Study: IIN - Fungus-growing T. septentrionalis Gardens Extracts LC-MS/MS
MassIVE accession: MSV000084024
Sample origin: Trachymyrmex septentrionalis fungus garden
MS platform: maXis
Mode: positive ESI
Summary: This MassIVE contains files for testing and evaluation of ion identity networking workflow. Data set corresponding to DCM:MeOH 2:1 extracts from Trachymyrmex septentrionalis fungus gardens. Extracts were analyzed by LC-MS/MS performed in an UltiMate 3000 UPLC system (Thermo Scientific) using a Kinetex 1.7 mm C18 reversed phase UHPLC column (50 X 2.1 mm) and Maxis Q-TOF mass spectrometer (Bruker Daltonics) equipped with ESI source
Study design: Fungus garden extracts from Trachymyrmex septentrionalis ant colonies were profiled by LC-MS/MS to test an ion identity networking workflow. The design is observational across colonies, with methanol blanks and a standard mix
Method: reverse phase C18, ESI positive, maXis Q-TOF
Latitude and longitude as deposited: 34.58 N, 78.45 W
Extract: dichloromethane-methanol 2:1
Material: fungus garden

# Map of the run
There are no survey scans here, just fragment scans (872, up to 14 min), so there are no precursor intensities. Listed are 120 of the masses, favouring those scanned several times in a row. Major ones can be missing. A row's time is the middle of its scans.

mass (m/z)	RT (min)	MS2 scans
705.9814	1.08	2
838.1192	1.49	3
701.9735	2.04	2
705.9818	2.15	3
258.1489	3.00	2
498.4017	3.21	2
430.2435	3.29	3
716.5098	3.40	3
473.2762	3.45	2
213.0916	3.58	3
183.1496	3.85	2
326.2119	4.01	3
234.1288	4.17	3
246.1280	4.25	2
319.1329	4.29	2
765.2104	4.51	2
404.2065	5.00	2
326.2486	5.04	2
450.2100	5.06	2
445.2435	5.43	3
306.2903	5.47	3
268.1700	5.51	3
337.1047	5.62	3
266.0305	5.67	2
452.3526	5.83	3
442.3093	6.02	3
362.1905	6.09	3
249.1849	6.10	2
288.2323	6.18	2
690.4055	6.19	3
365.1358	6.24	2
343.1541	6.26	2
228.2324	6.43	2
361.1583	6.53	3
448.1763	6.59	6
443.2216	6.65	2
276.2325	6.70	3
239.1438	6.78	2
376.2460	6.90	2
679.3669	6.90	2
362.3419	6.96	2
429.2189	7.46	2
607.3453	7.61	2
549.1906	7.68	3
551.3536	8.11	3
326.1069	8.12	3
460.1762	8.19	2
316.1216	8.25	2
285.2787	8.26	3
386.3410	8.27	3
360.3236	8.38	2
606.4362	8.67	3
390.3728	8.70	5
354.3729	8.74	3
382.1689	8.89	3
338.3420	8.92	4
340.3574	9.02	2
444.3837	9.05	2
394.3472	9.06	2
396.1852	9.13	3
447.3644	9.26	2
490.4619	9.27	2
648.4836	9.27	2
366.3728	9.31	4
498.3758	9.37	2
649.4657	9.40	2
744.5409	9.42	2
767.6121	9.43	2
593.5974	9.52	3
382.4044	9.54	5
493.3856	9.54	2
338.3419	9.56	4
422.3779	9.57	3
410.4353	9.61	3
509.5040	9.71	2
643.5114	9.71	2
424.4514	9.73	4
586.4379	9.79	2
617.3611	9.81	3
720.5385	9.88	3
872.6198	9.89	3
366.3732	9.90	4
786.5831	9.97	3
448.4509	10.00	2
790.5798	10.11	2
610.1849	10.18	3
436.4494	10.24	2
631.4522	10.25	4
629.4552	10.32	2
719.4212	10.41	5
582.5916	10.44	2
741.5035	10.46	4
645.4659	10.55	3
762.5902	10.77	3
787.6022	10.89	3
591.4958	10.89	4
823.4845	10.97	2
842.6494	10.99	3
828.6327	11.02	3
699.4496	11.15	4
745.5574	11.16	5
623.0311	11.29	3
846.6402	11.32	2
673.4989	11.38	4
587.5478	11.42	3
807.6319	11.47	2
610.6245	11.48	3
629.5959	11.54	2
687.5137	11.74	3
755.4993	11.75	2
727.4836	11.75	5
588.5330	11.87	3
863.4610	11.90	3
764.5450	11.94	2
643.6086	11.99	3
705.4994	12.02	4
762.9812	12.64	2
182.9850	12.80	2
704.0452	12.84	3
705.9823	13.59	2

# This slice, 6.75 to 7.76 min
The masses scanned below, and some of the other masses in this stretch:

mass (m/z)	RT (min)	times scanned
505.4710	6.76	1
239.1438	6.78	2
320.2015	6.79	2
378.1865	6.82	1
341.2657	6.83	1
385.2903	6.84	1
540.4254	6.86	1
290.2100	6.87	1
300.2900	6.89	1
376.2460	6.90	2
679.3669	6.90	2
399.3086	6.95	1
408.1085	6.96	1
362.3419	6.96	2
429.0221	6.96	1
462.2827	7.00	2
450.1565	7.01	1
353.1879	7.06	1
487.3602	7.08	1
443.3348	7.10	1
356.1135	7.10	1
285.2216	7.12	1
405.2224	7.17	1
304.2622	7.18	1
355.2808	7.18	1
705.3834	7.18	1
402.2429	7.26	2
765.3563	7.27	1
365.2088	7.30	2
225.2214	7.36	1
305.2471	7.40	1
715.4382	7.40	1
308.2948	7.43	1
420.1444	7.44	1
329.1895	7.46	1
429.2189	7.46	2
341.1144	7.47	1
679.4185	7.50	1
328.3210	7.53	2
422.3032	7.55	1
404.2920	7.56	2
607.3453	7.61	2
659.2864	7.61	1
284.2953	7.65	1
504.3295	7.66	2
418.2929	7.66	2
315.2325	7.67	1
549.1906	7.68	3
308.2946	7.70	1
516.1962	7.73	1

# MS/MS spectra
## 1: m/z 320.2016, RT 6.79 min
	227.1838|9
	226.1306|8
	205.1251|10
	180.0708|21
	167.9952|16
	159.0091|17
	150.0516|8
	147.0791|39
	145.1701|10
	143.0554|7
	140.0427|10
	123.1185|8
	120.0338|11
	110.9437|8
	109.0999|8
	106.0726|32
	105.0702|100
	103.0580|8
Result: Best ion formula, uncertain: C22H26NO+. This scan alone may not settle the call. Confidence 0.81.
Peak assignments:
  105.0702 C8H9+
  109.0999 C8H13+
  147.0791 C10H11O+

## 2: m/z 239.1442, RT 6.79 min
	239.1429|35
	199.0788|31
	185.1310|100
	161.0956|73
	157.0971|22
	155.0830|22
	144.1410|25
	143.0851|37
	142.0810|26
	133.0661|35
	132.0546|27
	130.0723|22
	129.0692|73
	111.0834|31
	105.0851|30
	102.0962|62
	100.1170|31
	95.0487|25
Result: Best ion formula, uncertain: C17H19O+. This scan alone may not settle the call. Much of the strong signal is not assigned to this ion.

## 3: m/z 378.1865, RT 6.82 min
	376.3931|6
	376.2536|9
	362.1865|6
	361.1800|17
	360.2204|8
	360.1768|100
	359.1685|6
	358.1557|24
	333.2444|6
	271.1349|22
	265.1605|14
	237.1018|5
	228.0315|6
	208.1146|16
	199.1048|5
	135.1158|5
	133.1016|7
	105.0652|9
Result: Mass differences fit H2O to 360.1768. By mass alone: 133.1016 C10H13+, 105.0652 C3H9N2O2+.

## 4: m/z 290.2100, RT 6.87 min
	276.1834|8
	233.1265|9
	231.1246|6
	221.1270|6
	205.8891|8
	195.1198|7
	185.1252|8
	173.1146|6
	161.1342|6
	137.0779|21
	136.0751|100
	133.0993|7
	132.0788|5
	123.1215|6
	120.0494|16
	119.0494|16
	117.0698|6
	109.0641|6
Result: Best ion formula, uncertain: C18H28NO2+. Confidence 0.54.
Peak assignments:
  109.0641 C7H9O+
  117.0698 C9H9+
  119.0494 C8H7O+
  136.0751 C8H10NO+

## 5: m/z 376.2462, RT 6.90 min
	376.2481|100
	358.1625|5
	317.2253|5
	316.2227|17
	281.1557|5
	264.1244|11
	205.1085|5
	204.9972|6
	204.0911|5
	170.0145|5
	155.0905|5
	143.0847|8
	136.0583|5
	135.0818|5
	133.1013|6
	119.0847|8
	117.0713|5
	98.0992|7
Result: Best ion formula, uncertain: C20H35NNaO4+. This scan alone may not settle the call.

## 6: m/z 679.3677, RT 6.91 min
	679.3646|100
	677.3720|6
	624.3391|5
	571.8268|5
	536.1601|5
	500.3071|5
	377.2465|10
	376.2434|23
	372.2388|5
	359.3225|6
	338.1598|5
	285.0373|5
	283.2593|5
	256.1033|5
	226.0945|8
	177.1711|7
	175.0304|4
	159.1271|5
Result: Not annotated.

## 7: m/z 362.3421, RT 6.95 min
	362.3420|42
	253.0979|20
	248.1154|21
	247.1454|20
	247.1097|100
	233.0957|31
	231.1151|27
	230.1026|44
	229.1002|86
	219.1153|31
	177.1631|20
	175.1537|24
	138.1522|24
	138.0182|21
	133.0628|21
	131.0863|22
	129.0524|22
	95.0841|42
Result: Best ion formula, uncertain: C24H44NO+. Much of the strong signal is not assigned to this ion.

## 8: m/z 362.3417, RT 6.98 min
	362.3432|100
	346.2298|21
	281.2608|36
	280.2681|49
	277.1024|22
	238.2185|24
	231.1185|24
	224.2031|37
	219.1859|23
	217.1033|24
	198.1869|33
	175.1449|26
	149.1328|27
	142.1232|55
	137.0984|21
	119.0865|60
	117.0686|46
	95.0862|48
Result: Best ion formula, uncertain: C24H44NO+. Much of the strong signal is not assigned to this ion.

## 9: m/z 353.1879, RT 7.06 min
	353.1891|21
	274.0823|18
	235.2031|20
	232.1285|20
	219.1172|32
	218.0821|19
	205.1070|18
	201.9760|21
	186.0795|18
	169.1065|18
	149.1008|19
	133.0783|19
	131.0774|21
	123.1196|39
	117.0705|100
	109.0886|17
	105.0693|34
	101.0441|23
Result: By mass alone: 117.0705 C9H9+.

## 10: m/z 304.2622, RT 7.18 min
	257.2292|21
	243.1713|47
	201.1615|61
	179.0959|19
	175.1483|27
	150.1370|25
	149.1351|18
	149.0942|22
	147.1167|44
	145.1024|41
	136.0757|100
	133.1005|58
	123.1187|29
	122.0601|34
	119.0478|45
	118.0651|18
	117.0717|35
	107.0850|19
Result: Best ion formula, uncertain: C20H34NO+. Much of the strong signal is not assigned to this ion.

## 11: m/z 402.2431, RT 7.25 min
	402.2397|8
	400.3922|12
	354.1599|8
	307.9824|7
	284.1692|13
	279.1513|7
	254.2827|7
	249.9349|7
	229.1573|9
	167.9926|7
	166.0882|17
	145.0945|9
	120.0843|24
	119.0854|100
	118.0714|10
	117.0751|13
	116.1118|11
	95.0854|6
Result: By mass alone: 119.0854 C9H11+, 95.0854 C7H11+.

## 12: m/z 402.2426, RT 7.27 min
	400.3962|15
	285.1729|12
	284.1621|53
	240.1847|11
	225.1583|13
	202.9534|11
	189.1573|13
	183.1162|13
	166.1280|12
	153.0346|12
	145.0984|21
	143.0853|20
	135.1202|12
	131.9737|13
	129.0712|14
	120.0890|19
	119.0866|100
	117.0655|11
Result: By mass alone: 143.0853 C11H11+, 119.0866 C9H11+.

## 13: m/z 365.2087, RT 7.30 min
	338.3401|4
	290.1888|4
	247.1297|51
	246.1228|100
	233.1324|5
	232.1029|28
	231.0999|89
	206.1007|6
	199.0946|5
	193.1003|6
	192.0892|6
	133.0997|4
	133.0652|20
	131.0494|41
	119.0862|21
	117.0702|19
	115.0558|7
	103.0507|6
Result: By mass alone: 119.0862 C9H11+, 117.0702 C9H9+.

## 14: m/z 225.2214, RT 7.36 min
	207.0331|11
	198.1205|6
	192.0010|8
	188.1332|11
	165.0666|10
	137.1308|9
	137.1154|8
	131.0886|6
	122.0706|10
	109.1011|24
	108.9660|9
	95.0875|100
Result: Best ion formula, uncertain: C15H29O+. This spectrum alone may not be enough to confirm it. Much of the strong signal is not assigned to this ion.

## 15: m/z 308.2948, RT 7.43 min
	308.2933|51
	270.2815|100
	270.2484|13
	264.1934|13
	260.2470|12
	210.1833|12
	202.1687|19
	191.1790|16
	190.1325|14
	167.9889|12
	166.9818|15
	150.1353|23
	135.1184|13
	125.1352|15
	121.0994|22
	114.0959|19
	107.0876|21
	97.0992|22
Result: Best ion formula, uncertain: C20H38NO+. This scan alone may not settle the call. Much of the strong signal is not assigned to this ion.

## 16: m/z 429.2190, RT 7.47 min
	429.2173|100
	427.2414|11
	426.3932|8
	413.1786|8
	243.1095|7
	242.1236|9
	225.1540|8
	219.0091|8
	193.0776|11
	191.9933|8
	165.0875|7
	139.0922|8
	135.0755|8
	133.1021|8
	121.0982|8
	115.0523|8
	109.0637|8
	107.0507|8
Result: Best ion formula, uncertain: C30H30NaO+. This ion alone may not settle the call.

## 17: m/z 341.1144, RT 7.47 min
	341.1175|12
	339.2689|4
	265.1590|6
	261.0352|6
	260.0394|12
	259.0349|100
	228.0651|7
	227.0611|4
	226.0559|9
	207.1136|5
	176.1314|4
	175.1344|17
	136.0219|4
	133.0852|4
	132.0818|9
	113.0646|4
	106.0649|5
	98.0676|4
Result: Likely formula C19H20N2S2 ([M+H]+, ion C19H21N2S2+). Confidence 0.90.
Peak assignments:
  106.0649 C7H8N+
  132.0818 C9H10N+
  136.0219 C7H6NS+
  259.0349 C13H11N2S2+ (loss of C6H10)
  341.1175 C19H21N2S2+ (precursor)

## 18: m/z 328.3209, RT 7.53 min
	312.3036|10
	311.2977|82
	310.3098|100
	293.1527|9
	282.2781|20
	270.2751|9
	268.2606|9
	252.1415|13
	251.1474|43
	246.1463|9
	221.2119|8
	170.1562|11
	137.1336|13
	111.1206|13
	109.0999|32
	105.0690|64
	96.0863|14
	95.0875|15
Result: Tentatively NAE 18:0, CCCCCCCCCCCCCCCCCC(=O)NCCO or a related isomer (C20H41NO2, [M+H]+). Confidence 0.56.
Peak assignments:
  105.0690 C8H9+
  109.0999 C8H13+
  137.1336 C10H17+
  282.2781 C18H36NO+ (loss of C2H6O)
  310.3098 C20H40NO+ (loss of H2O)

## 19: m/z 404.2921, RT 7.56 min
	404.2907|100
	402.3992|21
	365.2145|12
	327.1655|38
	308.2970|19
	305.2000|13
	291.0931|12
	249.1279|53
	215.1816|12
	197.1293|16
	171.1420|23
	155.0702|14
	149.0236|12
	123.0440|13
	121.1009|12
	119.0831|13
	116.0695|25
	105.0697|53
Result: Best ion formula, uncertain: C26H39NNaO+. This ion alone may not settle the call.

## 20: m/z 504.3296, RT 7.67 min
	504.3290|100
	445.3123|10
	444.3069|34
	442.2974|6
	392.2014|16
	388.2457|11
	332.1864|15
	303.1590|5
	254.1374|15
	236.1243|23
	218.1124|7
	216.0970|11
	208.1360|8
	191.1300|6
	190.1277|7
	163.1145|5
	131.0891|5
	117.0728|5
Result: Likely formula C27H47NO6 ([M+Na]+, ion C27H47NNaO6+). This scan alone may not settle the call. Confidence 0.88.
Peak assignments:
  236.1243 C11H19NNaO3+
  303.1590 C16H24NaO4+
  388.2457 C21H35NNaO4+
  392.2014 C19H31NNaO6+
  444.3069 C25H43NNaO4+ (loss of C2H4O2)
  504.3290 C27H47NNaO6+ (precursor)

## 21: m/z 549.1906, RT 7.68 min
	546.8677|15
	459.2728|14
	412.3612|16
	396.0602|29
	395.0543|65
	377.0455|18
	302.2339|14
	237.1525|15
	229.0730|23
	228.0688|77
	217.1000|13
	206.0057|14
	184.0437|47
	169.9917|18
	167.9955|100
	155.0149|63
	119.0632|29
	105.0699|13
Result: Likely formula C27H36N2O4S3 ([M+H]+, ion C27H37N2O4S3+). Confidence 0.73.
Peak assignments:
  105.0699 C8H9+
  119.0632 C4H11N2S+
  155.0149 C7H7O2S+
  169.9917 C6H4NO3S+
  184.0437 C8H10NO2S+
  228.0688 C10H14NO3S+
  237.1525 C11H25O3S+
  377.0455 C17H17N2O2S3+
  395.0543 C17H19N2O3S3+

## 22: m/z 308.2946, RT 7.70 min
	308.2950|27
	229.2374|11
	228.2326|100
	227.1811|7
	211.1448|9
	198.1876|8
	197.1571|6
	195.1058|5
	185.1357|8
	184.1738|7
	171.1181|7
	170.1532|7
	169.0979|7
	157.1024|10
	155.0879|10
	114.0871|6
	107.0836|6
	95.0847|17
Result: Best ion formula, uncertain: C20H38NO+. Confidence 0.57.
Peak assignments:
  95.0847 C7H11+
  170.1532 C10H20NO+
  228.2326 C14H30NO+ (loss of C6H8)
  308.2950 C20H38NO+ (precursor)

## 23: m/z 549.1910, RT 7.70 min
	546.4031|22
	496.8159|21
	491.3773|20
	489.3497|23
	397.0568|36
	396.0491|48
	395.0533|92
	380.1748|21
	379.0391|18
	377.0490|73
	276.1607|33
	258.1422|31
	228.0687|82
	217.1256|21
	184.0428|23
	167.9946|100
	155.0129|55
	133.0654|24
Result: Likely formula C27H36N2O4S3 ([M+H]+, ion C27H37N2O4S3+). This scan alone may not settle the call. Confidence 0.74.
Peak assignments:
  133.0654 C9H9O+
  167.9946 C7H6NS2+
  184.0428 C8H10NO2S+
  217.1256 C11H21O2S+
  228.0687 C10H14NO3S+
  395.0533 C17H19N2O3S3+
  397.0568 C18H21O4S3+

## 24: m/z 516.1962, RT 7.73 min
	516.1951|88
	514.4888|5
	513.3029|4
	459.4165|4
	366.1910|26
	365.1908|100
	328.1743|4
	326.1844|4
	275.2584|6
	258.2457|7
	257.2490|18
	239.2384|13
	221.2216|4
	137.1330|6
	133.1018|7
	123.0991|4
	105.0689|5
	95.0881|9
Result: By mass alone: 137.1330 C10H17+, 133.1018 C10H13+.

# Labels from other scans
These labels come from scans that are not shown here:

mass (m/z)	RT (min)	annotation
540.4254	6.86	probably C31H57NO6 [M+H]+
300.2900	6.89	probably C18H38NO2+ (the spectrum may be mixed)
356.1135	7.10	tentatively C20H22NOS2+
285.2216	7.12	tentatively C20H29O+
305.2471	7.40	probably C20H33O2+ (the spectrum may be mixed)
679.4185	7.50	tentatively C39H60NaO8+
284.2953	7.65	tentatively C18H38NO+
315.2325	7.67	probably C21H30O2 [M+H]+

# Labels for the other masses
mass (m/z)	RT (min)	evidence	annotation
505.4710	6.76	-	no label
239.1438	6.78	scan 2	tentatively C17H19O+ (the spectrum may be mixed)
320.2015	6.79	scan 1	tentatively C22H26NO+
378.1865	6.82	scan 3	no label
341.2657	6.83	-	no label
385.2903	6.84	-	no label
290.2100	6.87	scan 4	tentatively C18H28NO2+
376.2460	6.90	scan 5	tentatively C20H35NNaO4+
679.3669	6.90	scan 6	no label
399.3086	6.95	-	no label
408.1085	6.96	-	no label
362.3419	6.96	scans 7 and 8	tentatively C24H44NO+ (the spectrum may be mixed)
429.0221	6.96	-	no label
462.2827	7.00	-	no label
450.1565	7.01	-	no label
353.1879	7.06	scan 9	no label
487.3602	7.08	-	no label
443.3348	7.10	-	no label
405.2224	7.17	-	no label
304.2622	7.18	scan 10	tentatively C20H34NO+ (the spectrum may be mixed)
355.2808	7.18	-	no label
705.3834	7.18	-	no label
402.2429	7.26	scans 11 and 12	no label
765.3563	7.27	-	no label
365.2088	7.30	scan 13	no label
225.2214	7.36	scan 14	tentatively C15H29O+ (the spectrum may be mixed)
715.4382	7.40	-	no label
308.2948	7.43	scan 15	tentatively C20H38NO+ (the spectrum may be mixed)
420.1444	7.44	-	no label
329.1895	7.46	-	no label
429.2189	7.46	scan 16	tentatively C30H30NaO+
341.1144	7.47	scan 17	probably C19H20N2S2 [M+H]+
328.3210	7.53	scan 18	tentatively NAE 18:0 or an isomer, C20H41NO2 [M+H]+
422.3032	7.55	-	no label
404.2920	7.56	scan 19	tentatively C26H39NNaO+
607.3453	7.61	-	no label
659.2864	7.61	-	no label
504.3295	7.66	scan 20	probably C27H47NO6 [M+Na]+
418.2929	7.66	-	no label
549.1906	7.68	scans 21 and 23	probably C27H36N2O4S3 [M+H]+
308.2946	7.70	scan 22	tentatively C20H38NO+
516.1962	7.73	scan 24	no label